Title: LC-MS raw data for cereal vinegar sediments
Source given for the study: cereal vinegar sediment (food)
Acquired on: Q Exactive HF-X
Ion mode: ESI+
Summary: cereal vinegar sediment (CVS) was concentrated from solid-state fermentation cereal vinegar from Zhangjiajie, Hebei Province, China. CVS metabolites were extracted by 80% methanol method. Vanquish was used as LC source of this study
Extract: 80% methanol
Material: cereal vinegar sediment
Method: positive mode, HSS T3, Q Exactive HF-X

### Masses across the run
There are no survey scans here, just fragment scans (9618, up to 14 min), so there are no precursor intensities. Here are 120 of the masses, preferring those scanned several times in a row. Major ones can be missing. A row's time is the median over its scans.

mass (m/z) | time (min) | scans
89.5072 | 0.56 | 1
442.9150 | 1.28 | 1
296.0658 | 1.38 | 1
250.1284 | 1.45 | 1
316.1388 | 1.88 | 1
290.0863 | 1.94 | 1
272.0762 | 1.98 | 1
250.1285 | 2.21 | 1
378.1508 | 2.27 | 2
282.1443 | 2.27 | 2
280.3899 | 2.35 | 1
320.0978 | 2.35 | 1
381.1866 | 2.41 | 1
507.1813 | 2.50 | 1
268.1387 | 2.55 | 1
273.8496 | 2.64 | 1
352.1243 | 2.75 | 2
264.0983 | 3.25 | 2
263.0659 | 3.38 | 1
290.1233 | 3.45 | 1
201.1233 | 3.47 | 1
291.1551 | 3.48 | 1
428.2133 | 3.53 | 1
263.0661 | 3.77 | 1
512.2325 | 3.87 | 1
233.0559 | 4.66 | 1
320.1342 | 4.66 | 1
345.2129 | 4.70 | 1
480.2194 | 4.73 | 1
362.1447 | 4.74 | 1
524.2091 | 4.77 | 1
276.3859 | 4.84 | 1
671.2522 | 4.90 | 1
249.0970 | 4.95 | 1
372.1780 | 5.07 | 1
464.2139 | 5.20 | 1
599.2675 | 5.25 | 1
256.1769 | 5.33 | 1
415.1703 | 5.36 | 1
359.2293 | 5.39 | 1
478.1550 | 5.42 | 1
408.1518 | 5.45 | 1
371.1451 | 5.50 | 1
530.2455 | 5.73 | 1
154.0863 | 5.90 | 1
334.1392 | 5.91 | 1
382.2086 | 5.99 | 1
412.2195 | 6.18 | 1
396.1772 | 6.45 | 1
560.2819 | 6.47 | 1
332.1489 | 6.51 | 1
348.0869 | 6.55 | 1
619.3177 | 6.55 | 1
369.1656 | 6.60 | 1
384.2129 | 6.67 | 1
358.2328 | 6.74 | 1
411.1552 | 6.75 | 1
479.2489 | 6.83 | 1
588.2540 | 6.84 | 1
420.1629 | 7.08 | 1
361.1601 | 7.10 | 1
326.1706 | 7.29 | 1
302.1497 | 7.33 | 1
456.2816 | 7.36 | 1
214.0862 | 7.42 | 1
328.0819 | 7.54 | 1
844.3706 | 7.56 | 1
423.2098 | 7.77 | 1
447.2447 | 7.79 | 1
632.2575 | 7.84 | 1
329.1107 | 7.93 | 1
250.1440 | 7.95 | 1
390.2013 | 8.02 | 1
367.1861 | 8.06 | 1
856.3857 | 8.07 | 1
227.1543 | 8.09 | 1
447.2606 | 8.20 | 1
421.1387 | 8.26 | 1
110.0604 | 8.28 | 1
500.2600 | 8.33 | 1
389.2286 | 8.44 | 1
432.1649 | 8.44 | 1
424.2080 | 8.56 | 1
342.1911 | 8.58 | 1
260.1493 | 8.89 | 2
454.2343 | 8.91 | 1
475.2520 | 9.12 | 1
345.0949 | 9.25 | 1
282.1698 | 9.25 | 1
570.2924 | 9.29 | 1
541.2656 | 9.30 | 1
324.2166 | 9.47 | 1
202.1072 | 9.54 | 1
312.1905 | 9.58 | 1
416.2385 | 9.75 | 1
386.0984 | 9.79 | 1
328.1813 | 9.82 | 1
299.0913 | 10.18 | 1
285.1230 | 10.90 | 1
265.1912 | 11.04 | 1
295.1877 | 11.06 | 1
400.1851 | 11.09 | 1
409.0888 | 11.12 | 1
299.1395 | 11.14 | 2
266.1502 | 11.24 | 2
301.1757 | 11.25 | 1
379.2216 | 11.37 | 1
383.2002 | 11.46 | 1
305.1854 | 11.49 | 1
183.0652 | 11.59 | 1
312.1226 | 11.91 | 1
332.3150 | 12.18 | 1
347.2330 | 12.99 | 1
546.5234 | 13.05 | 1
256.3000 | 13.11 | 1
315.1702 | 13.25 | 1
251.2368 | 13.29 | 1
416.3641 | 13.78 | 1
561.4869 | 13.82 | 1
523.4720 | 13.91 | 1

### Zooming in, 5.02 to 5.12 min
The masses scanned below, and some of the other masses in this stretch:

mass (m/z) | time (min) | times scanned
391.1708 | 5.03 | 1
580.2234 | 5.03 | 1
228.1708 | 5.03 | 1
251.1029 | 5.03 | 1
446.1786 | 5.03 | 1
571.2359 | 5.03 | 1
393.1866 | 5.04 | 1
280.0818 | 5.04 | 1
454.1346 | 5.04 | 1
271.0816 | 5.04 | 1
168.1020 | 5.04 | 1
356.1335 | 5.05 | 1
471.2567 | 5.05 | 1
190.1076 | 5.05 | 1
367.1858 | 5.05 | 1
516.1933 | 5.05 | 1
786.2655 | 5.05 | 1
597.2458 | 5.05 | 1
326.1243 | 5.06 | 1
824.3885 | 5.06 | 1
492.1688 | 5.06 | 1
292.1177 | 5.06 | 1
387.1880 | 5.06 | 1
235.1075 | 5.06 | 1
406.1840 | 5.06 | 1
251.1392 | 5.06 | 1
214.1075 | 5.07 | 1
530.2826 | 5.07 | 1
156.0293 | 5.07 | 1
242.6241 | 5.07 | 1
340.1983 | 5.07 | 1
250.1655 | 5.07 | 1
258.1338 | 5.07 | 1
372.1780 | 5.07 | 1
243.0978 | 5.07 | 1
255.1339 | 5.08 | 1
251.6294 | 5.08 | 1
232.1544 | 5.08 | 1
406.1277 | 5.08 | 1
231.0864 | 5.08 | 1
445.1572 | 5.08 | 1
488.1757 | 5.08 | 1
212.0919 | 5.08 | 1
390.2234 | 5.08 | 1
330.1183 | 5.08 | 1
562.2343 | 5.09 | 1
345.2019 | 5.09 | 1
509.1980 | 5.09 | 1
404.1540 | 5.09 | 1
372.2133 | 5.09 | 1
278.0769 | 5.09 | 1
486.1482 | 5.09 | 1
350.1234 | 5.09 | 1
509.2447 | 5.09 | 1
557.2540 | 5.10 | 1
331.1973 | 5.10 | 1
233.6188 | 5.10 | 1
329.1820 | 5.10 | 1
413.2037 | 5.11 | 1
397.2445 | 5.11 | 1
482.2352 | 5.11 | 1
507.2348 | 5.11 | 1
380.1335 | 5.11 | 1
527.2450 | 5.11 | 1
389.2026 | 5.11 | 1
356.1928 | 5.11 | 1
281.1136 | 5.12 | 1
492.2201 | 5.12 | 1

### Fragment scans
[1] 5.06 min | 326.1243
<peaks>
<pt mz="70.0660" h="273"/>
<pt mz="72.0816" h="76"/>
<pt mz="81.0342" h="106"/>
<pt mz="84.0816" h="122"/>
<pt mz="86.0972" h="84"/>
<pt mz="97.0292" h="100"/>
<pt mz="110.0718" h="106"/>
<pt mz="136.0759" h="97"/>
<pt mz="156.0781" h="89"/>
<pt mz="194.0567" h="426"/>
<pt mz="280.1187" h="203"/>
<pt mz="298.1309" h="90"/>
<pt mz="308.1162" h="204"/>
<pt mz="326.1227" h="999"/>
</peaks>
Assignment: Neutral losses: H2O to 308.1162, CO to 298.1309. Tentative formulas, best first: C16H16N5O3+ 0.87. If right, neutral C16H15N5O3, [M+H]+. Assuming C16H16N5O3+: fragments: 308.1162 C16H14N5O2+, 298.1309 C15H16N5O2+, 194.0567 C8H8N3O3+, 156.0781 C6H10N3O2+, 136.0759 C8H10NO+, 110.0718 C5H8N3+, 97.0292 C5H5O2+, 84.0816 C5H10N+, 81.0342 C5H5O+, 72.0816 C4H10N+, 70.0660 C4H8N+.

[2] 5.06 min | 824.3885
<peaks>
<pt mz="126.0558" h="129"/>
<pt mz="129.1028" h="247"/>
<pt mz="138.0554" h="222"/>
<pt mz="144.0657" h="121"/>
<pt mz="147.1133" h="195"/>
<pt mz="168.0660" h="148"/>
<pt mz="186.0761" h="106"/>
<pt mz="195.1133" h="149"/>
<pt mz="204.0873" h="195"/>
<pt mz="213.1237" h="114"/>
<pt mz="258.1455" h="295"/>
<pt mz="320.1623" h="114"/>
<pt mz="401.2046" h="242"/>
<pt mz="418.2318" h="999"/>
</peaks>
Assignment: C33H58N7O17+; most likely C33H57N7O17 as [M+H]+. No structure assigned. (p = 0.97). Likely class: Saccharolipids.
Possible structures for C33H57N7O17 [M+H]+ (probability):
  (NAG)(NAM)-AqK, CC(=O)NC1C(OC2C(CO)OC(O)C(NC(C)=O)C2OC(C)C(=O)NC(C)C(=O)NC(CCC(=O)NC(CCCCN)C(=O)O)C(N)=O)OC(CO)C(O)C1O (in silico) 0.10
  CC(=O)NC1C(O)OC(CO)C(OC2OC(CO)C(O)C(OC(C)C(=O)NC(C)C(=O)NC(CCC(=O)NC(CCCCN)C(=O)O)C(N)=O)C2NC(C)=O)C1O 0.06
  none of these 0.84
Annotated peaks:
  126.0558 C6H8NO2+
  129.1028 C6H13N2O+
  138.0554 C7H8NO2+
  144.0657 C6H10NO3+
  147.1133 C6H15N2O2+
  168.0660 C8H10NO3+
  186.0761 C8H12NO4+
  195.1133 C10H15N2O2+
  204.0873 C8H14NO5+
  213.1237 C10H17N2O3+
  258.1455 C11H20N3O4+

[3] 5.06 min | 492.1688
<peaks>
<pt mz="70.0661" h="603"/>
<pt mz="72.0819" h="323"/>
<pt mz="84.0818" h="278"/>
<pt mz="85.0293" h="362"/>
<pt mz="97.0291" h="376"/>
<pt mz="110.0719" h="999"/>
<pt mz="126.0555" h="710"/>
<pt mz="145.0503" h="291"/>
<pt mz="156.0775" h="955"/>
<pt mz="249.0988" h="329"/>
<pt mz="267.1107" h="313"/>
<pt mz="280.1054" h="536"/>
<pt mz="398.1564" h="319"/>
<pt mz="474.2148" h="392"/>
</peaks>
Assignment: By mass alone: 156.0775 C6H10N3O2+, 145.0503 C6H9O4+, 126.0555 C6H8NO2+, 110.0719 C5H8N3+, 97.0291 C5H5O2+, 85.0293 C4H5O2+, 84.0818 C5H10N+, 70.0661 C4H8N+. Commonly read as 110.0719 (histidine immonium), 84.0818 (lysine or pipecolate immonium), 70.0661 (proline immonium), though other structures fit.

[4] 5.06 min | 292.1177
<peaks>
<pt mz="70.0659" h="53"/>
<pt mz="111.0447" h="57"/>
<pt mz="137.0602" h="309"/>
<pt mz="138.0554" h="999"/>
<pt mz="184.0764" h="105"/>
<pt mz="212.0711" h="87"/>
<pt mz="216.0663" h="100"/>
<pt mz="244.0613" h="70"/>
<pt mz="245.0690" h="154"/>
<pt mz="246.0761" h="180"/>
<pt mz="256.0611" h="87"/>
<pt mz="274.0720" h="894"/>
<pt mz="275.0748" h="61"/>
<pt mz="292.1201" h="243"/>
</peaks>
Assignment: Ion formula probably C15H18NO5+. (p = 0.84).
Annotated peaks:
  70.0659 C4H8N+
  111.0447 C6H7O2+
  137.0602 C8H9O2+
  138.0554 C7H8NO2+
  184.0764 C12H10NO+
  212.0711 C13H10NO2+
  216.0663 C12H10NO3+ (loss of C3H8O2)
  244.0613 C13H10NO4+
  245.0690 C13H11NO4+•
  292.1201 C15H18NO5+ (precursor)

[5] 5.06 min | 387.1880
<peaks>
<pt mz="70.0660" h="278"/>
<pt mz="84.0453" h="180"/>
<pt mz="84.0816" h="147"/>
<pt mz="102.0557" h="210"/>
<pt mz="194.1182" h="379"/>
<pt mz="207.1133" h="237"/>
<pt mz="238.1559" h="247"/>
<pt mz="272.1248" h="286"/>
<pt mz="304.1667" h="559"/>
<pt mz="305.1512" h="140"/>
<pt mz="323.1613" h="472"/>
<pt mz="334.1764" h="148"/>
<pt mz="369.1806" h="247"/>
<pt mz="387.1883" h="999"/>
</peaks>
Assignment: By mass alone: 102.0557 C4H8NO2+, 84.0816 C5H10N+, 84.0453 C4H6NO+, 70.0660 C4H8N+. Commonly read as 84.0816 (lysine or pipecolate immonium), 84.0453 (glutamate or glutamine fragment), 70.0660 (proline immonium), though other structures fit. Tentative formulas, best first: C16H27N4O7+ 0.08.

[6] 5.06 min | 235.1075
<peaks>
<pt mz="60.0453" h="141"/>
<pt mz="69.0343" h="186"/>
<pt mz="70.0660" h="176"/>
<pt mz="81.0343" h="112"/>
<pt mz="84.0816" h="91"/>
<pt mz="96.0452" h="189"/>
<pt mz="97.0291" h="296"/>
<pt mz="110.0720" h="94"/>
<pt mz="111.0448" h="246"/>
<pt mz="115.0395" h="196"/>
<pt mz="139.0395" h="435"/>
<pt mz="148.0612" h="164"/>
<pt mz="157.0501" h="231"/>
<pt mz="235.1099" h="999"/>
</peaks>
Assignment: Composition C12H15N2O3+; not identified further. (p = 0.95).
Annotated peaks:
  60.0453 C2H6NO+
  69.0343 C4H5O+
  70.0660 C4H8N+
  81.0343 C5H5O+
  84.0816 C5H10N+
  96.0452 C5H6NO+
  97.0291 C5H5O2+
  111.0448 C6H7O2+
  115.0395 C5H7O3+
  139.0395 C7H7O3+ (loss of C5H8N2)
  235.1099 C12H15N2O3+ (precursor)

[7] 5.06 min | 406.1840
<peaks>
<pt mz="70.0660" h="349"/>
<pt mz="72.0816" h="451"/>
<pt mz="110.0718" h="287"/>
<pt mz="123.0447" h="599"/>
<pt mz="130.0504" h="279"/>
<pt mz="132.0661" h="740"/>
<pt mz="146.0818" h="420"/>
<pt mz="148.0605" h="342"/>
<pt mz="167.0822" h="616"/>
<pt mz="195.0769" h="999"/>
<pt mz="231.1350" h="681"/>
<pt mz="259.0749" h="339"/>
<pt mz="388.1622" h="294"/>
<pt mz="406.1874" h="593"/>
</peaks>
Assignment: By mass alone: 167.0822 C8H11N2O2+, 146.0818 C6H12NO3+, 132.0661 C5H10NO3+, 130.0504 C5H8NO3+, 123.0447 C7H7O2+, 110.0718 C5H8N3+, 72.0816 C4H10N+, 70.0660 C4H8N+. Commonly read as 110.0718 (histidine immonium), 70.0660 (proline immonium), though other structures fit.

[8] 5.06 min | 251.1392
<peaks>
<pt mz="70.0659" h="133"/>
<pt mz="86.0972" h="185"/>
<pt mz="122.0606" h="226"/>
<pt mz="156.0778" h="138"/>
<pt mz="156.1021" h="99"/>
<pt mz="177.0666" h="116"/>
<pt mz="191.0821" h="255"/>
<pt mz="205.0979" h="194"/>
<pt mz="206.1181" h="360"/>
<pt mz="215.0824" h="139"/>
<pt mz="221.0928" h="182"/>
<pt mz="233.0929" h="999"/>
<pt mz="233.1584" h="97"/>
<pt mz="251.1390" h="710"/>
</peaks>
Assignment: Ion formula probably C13H19N2O3+. This scan alone may not settle the call. (p = 0.75).
Annotated peaks:
  70.0659 C4H8N+
  86.0972 C5H12N+
  122.0606 C7H8NO+
  156.1021 C8H14NO2+ (loss of C5H5NO)
  177.0666 C9H9N2O2+ (loss of C4H10O)
  191.0821 C10H11N2O2+ (loss of C3H8O)
  205.0979 C11H13N2O2+ (loss of C2H6O)
  206.1181 C12H16NO2+ (loss of CH3NO)
  221.0928 C11H13N2O3+ (loss of C2H6)
  251.1390 C13H19N2O3+ (precursor)

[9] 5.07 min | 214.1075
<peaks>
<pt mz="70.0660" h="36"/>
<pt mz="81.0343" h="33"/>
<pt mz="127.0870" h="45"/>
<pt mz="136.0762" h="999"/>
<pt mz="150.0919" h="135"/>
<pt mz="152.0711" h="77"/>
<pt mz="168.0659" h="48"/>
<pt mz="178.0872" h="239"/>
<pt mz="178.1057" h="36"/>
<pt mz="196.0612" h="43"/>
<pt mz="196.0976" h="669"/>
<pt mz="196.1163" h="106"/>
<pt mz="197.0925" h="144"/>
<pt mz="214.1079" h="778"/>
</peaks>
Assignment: Composition C10H16NO4+; not identified further. (p = 1.00).
Annotated peaks:
  136.0762 C8H10NO+ (loss of C2H6O3)
  150.0919 C9H12NO+ (loss of CH2O2 + H2O)
  152.0711 C8H10NO2+ (loss of C2H6O2)
  168.0659 C8H10NO3+ (loss of C2H6O)
  178.0872 C10H12NO2+ (loss of 2 H2O)
  196.0976 C10H14NO3+ (loss of H2O)
  214.1079 C10H16NO4+ (precursor)

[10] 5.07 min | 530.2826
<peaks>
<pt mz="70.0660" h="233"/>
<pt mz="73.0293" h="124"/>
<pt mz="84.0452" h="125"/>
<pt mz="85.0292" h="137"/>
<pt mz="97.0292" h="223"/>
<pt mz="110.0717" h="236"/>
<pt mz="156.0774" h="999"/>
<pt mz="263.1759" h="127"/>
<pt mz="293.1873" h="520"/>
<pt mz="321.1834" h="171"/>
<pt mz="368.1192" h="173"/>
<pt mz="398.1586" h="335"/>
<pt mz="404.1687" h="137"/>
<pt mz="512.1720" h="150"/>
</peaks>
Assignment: By mass alone: 156.0774 C6H10N3O2+, 110.0717 C5H8N3+, 97.0292 C5H5O2+, 85.0292 C4H5O2+, 84.0452 C4H6NO+, 73.0293 C3H5O2+, 70.0660 C4H8N+. Commonly read as 110.0717 (histidine immonium), 70.0660 (proline immonium), though other structures fit.

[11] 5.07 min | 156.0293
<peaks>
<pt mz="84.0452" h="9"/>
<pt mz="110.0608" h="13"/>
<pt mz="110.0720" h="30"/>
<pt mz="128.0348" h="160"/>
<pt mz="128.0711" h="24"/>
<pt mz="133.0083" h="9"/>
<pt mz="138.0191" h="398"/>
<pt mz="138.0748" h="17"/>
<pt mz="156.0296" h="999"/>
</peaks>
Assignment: C6H6NO4+; most likely C6H5NO4 as [M+H]+. No structure assigned. (p = 0.87).
Annotated peaks:
  128.0348 C5H6NO3+ (loss of CO)
  138.0191 C6H4NO3+ (loss of H2O)
  156.0296 C6H6NO4+ (precursor)

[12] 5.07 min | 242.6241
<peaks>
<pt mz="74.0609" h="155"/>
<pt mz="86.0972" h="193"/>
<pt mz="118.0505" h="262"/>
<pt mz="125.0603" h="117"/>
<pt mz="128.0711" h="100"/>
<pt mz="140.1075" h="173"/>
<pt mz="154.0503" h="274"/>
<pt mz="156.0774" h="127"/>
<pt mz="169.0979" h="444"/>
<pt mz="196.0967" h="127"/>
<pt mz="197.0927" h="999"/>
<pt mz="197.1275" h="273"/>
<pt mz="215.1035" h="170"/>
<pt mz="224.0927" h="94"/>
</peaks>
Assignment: Unknown.

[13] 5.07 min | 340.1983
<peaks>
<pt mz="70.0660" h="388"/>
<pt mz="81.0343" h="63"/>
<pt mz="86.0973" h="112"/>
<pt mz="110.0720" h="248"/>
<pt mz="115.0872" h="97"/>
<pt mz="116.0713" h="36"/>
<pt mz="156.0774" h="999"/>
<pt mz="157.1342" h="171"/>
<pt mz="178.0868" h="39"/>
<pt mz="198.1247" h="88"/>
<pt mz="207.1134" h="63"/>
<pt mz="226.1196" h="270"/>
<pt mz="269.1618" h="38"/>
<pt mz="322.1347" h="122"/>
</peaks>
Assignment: C15H26N5O4+; most likely C15H25N5O4 as [M+H]+. No structure assigned. (p = 0.98).
Annotated peaks:
  70.0660 C4H8N+
  81.0343 C5H5O+
  86.0973 C5H12N+
  110.0720 C5H8N3+
  115.0872 C5H11N2O+
  156.0774 C6H10N3O2+
  157.1342 C8H17N2O+
  198.1247 C9H16N3O2+
  207.1134 C11H15N2O2+
  226.1196 C10H16N3O3+

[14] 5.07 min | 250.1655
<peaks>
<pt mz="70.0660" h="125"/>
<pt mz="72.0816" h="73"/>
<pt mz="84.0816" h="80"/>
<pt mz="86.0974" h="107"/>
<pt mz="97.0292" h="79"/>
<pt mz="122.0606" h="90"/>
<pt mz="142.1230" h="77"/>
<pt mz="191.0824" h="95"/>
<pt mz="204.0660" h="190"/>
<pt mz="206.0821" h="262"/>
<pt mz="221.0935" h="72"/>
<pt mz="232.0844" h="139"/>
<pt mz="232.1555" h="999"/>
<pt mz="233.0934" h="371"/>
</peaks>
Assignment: C11H24NO5+; most likely C11H23NO5 as [M+H]+. No structure assigned. (p = 0.95).
Annotated peaks:
  70.0660 C4H8N+
  72.0816 C4H10N+
  84.0816 C5H10N+
  86.0974 C5H12N+
  97.0292 C5H5O2+
  122.0606 C7H8NO+
  142.1230 C8H16NO+
  232.1555 C11H22NO4+ (loss of H2O)

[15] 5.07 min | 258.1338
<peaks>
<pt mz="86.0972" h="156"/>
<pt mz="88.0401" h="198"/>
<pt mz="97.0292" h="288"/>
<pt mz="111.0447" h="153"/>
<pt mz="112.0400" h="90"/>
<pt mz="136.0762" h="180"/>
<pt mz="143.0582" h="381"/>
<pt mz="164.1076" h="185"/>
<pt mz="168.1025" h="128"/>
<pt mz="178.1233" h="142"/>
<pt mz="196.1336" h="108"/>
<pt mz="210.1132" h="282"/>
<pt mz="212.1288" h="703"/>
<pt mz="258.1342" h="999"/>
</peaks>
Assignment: Composition C12H20NO5+; not identified further. (p = 1.00). Likely class: Carboxylic acids and derivatives.
Annotated peaks:
  86.0972 C5H12N+
  88.0401 C3H6NO2+
  97.0292 C5H5O2+
  111.0447 C6H7O2+
  112.0400 C5H6NO2+
  136.0762 C8H10NO+
  164.1076 C10H14NO+ (loss of C2H6O4)
  168.1025 C9H14NO2+ (loss of C3H6O3)
  178.1233 C11H16NO+ (loss of CH4O4)
  196.1336 C11H18NO2+ (loss of CH2O3)
  210.1132 C11H16NO3+ (loss of CH4O2)
  212.1288 C11H18NO3+ (loss of CH2O2)
  258.1342 C12H20NO5+ (precursor)

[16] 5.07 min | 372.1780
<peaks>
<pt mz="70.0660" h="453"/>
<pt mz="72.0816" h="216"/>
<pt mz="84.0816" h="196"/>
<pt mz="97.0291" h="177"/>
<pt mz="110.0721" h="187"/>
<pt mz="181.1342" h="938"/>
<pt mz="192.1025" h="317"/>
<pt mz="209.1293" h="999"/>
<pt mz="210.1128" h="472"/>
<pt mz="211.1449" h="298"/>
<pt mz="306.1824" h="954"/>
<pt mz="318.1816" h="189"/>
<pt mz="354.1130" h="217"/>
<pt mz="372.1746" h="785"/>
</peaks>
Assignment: By mass alone: 110.0721 C5H8N3+, 97.0291 C5H5O2+, 84.0816 C5H10N+, 72.0816 C4H10N+, 70.0660 C4H8N+. Commonly read as 110.0721 (histidine immonium), 84.0816 (lysine or pipecolate immonium), 70.0660 (proline immonium), though other structures fit. Tentative formulas, best first: C17H22N7O3+ 0.17.

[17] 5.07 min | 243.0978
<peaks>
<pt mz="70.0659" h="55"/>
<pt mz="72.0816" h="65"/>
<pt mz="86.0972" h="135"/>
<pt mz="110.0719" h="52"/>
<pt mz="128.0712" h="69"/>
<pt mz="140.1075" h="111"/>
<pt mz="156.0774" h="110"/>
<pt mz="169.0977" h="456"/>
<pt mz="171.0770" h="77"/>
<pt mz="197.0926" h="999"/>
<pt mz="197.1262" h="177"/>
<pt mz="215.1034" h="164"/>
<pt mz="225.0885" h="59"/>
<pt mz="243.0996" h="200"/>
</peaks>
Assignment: Ion formula probably C10H15N2O5+. (p = 0.82). Likely class: Carboxylic acids and derivatives.
Annotated peaks:
  70.0659 C4H8N+
  72.0816 C4H10N+
  86.0972 C5H12N+
  128.0712 C6H10NO2+
  140.1075 C8H14NO+
  169.0977 C8H13N2O2+ (loss of C2H2O3)
  171.0770 C7H11N2O3+ (loss of C3H4O2)
  197.0926 C9H13N2O3+ (loss of CH2O2)
  215.1034 C9H15N2O4+ (loss of CO)
  225.0885 C10H13N2O4+ (loss of H2O)
  243.0996 C10H15N2O5+ (precursor)

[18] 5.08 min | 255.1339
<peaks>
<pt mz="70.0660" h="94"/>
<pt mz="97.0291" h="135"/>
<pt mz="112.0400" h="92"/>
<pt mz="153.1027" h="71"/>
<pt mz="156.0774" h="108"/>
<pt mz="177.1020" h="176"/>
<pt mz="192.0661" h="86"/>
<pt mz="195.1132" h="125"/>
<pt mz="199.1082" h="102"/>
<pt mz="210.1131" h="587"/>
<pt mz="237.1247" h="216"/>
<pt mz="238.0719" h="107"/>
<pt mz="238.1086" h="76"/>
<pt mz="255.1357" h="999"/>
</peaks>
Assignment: Ion formula probably C12H19N2O4+. (p = 0.87).
Annotated peaks:
  70.0660 C4H8N+
  97.0291 C5H5O2+
  112.0400 C5H6NO2+
  153.1027 C8H13N2O+
  192.0661 C10H10NO3+
  195.1132 C10H15N2O2+ (loss of C2H4O2)
  199.1082 C9H15N2O3+ (loss of C3H4O)
  210.1131 C11H16NO3+ (loss of CH3NO)
  237.1247 C12H17N2O3+ (loss of H2O)
  238.1086 C12H16NO4+ (loss of NH3)
  255.1357 C12H19N2O4+ (precursor)

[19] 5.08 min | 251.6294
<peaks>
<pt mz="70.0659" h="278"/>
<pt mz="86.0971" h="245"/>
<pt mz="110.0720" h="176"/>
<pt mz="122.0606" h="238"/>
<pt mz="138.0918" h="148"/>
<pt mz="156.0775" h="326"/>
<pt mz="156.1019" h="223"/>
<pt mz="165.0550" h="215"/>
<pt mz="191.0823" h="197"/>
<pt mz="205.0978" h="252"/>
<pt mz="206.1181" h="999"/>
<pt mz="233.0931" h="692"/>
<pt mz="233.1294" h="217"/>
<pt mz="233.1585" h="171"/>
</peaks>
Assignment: Unknown.

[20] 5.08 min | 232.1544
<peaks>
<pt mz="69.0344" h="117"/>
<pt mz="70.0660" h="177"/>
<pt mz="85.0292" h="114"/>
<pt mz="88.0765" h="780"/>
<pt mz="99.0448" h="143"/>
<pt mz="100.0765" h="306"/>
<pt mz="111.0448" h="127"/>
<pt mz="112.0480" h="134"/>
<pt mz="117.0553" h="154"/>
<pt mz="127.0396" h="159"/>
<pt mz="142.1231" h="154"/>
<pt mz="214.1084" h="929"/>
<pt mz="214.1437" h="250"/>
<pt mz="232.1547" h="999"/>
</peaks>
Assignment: Composition C11H22NO4+; not identified further. (p = 0.99).
Annotated peaks:
  69.0344 C4H5O+
  70.0660 C4H8N+
  85.0292 C4H5O2+
  88.0765 C4H10NO+
  99.0448 C5H7O2+
  100.0765 C5H10NO+
  111.0448 C6H7O2+
  117.0553 C5H9O3+
  127.0396 C6H7O3+
  142.1231 C8H16NO+ (loss of C3H6O3)
  232.1547 C11H22NO4+ (precursor)

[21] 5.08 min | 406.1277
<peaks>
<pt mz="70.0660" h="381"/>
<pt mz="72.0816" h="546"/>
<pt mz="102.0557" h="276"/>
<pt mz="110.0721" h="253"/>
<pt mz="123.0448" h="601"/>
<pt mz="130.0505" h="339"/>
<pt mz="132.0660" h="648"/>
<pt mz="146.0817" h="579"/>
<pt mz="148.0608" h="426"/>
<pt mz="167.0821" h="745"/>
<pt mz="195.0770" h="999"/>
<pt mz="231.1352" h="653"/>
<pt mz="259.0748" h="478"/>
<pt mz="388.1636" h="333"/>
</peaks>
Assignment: C15H24N3O8S+; most likely C15H23N3O8S as [M+H]+. No structure assigned. (p = 0.74).
Annotated peaks:
  70.0660 C4H8N+
  72.0816 C4H10N+
  102.0557 C4H8NO2+
  110.0721 C5H8N3+
  123.0448 C7H7O2+
  130.0505 C5H8NO3+
  132.0660 C5H10NO3+
  146.0817 C6H12NO3+
  148.0608 C5H10NO4+
  167.0821 C8H11N2O2+
  195.0770 C9H11N2O3+
  231.1352 C10H19N2O4+

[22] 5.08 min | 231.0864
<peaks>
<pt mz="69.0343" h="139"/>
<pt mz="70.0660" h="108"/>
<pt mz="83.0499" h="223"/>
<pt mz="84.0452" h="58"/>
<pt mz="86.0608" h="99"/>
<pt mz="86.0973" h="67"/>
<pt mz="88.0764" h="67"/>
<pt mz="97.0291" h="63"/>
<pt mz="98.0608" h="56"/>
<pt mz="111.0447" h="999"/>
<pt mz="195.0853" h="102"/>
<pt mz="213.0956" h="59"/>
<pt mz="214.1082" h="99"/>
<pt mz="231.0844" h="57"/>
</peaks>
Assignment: Neutral losses: C6H10O5 to 69.0343. By mass alone: 111.0447 C6H7O2+, 98.0608 C5H8NO+, 97.0291 C5H5O2+, 88.0764 C4H10NO+, 86.0608 C4H8NO+, 84.0452 C4H6NO+, 83.0499 C5H7O+, 70.0660 C4H8N+, 69.0343 C4H5O+.

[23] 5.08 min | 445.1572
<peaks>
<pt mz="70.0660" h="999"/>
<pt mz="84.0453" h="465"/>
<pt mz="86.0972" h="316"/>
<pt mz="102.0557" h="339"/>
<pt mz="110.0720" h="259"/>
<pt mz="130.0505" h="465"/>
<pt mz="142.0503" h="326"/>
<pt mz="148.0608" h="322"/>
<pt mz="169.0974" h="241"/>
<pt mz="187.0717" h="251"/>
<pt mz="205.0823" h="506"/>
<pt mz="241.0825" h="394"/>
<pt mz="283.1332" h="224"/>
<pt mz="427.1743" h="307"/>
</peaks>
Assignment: By mass alone: 142.0503 C6H8NO3+, 130.0505 C5H8NO3+, 110.0720 C5H8N3+, 102.0557 C4H8NO2+, 86.0972 C5H12N+, 84.0453 C4H6NO+, 70.0660 C4H8N+. Commonly read as 110.0720 (histidine immonium), 86.0972 (leucine or isoleucine immonium), 84.0453 (glutamate or glutamine fragment), though other structures fit. Tentative formulas, best first: C17H25N4O10+ 0.10.

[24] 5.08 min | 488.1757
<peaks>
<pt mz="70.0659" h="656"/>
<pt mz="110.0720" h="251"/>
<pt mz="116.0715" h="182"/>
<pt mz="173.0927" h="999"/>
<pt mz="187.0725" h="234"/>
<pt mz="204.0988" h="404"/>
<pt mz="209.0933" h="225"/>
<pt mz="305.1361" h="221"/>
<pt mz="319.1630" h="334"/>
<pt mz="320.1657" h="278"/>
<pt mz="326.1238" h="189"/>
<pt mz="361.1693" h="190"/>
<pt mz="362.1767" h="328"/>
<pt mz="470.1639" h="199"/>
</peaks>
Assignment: Neutral losses: C6H10O5 to 326.1238. By mass alone: 173.0927 C7H13N2O3+, 116.0715 C5H10NO2+, 110.0720 C5H8N3+, 70.0659 C4H8N+. Commonly read as 110.0720 (histidine immonium), 70.0659 (proline immonium), though other structures fit.

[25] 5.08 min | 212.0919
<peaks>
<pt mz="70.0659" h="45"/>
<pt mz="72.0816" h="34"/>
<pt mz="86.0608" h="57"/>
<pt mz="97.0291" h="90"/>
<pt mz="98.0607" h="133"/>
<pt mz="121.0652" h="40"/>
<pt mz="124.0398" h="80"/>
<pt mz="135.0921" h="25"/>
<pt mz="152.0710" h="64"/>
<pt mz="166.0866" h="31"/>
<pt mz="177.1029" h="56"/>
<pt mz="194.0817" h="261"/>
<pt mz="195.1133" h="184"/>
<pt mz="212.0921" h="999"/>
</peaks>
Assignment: Composition C10H14NO4+; not identified further. (p = 1.00).
Annotated peaks:
  70.0659 C4H8N+
  72.0816 C4H10N+
  86.0608 C4H8NO+
  97.0291 C5H5O2+
  98.0607 C5H8NO+
  121.0652 C8H9O+ (loss of C2H5NO3)
  124.0398 C6H6NO2+ (loss of C4H8O2)
  152.0710 C8H10NO2+ (loss of C2H4O2)
  166.0866 C9H12NO2+ (loss of CH2O2)
  194.0817 C10H12NO3+ (loss of H2O)
  212.0921 C10H14NO4+ (precursor)

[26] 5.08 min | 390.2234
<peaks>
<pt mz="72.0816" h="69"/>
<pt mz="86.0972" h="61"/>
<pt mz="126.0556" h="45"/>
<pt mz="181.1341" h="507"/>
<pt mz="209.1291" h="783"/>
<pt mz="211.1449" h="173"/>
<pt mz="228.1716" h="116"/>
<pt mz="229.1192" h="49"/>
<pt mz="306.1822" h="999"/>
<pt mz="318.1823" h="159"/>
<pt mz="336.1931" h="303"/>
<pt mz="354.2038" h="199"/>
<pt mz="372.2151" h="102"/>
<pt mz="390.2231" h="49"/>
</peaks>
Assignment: C17H32N3O7+; most likely C17H31N3O7 as [M+H]+. No structure assigned. (p = 0.86).
Annotated peaks:
  72.0816 C4H10N+
  86.0972 C5H12N+
  126.0556 C6H8NO2+
  181.1341 C10H17N2O+
  209.1291 C11H17N2O2+
  211.1449 C11H19N2O2+
  228.1716 C11H22N3O2+
  229.1192 C10H17N2O4+
  306.1822 C16H24N3O3+
  318.1823 C17H24N3O3+
  336.1931 C17H26N3O4+ (loss of 3 H2O)
  354.2038 C17H28N3O5+ (loss of 2 H2O)
  372.2151 C17H30N3O6+ (loss of H2O)
  390.2231 C17H32N3O7+ (precursor)

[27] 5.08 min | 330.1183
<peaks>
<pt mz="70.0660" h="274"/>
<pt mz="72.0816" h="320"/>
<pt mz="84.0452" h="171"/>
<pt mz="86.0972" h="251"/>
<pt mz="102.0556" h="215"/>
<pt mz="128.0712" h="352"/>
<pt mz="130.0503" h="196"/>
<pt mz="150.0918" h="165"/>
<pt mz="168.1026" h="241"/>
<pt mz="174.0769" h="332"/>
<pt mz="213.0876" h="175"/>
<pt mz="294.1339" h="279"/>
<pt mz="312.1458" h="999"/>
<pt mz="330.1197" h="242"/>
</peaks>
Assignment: Ion formula probably C14H20NO8+. (p = 0.80).
Annotated peaks:
  70.0660 C4H8N+
  72.0816 C4H10N+
  84.0452 C4H6NO+
  86.0972 C5H12N+
  102.0556 C4H8NO2+
  128.0712 C6H10NO2+
  130.0503 C5H8NO3+
  150.0918 C9H12NO+
  168.1026 C9H14NO2+
  174.0769 C7H12NO4+
  330.1197 C14H20NO8+ (precursor)

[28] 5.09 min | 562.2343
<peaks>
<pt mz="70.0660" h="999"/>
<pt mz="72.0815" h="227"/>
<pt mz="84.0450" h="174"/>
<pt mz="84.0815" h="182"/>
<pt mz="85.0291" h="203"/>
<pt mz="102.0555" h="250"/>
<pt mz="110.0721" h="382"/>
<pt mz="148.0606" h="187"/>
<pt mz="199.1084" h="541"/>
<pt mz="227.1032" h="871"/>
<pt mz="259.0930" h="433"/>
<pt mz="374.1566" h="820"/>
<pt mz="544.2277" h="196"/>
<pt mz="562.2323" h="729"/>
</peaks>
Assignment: Neutral losses: H2O to 544.2277. By mass alone: 110.0721 C5H8N3+, 102.0555 C4H8NO2+, 85.0291 C4H5O2+, 84.0815 C5H10N+, 84.0450 C4H6NO+, 72.0815 C4H10N+, 70.0660 C4H8N+. Commonly read as 110.0721 (histidine immonium), 84.0815 (lysine or pipecolate immonium), 84.0450 (glutamate or glutamine fragment), though other structures fit.

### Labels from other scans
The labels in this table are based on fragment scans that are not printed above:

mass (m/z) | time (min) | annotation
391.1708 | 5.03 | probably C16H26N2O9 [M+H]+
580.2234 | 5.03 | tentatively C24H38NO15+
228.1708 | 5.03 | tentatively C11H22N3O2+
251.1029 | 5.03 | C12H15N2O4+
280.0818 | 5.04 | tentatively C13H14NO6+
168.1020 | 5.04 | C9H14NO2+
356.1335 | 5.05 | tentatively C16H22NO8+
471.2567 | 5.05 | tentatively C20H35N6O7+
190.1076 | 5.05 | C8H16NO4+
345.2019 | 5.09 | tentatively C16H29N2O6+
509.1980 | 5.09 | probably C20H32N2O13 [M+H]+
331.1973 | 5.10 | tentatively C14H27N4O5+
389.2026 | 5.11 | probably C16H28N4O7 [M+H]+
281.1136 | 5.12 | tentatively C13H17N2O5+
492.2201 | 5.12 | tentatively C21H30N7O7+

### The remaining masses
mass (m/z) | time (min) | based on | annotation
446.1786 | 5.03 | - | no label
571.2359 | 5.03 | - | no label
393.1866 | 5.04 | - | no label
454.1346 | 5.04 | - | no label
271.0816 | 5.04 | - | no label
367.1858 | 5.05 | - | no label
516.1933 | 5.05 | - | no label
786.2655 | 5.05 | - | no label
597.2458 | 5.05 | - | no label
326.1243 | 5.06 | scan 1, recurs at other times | no label (perhaps background, or a peak's tail)
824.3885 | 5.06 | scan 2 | probably C33H57N7O17 [M+H]+
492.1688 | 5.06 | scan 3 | no label
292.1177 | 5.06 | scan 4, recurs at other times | tentatively C15H18NO5+ (perhaps background, or a peak's tail)
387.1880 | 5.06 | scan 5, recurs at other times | no label (perhaps background, or a peak's tail)
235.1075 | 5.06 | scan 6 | C12H15N2O3+
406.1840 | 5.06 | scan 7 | no label
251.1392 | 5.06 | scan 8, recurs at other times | tentatively C13H19N2O3+ (perhaps background, or a peak's tail)
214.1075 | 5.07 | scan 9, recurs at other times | C10H16NO4+ (perhaps background, or a peak's tail)
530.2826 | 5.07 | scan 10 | no label
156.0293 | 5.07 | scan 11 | probably C6H5NO4 [M+H]+
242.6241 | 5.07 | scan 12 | no label
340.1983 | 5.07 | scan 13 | probably C15H25N5O4 [M+H]+
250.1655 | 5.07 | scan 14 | probably C11H23NO5 [M+H]+
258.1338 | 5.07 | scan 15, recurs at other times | C12H20NO5+ (perhaps background, or a peak's tail)
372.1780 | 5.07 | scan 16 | no label
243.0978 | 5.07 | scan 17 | tentatively C10H15N2O5+
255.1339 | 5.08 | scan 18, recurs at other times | tentatively C12H19N2O4+ (perhaps background, or a peak's tail)
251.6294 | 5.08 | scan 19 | no label
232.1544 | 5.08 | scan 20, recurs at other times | C11H22NO4+ (perhaps background, or a peak's tail)
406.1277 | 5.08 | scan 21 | probably C15H23N3O8S [M+H]+
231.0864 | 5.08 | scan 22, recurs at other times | no label (perhaps background, or a peak's tail)
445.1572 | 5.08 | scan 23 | no label
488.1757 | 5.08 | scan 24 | no label
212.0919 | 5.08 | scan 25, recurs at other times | C10H14NO4+ (perhaps background, or a peak's tail)
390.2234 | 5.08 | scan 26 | probably C17H31N3O7 [M+H]+
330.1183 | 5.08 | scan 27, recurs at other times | tentatively C14H20NO8+ (perhaps background, or a peak's tail)
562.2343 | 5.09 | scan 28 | no label
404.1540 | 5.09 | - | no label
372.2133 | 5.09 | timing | probably [M+H-H2O]+ of the molecule that gives 390.2234 (C17H31N3O7)
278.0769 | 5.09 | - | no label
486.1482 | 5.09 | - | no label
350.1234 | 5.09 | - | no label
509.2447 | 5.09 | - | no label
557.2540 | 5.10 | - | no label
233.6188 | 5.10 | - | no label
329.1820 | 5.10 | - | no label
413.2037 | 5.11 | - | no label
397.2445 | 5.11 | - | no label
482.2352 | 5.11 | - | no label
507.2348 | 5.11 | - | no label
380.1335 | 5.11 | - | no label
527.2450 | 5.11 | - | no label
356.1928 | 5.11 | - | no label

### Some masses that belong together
- At 5.08 min, 2 masses probably come from one molecule, C17H31N3O7: 390.2234 [M+H]+ and 372.2133 [M+H-H2O]+.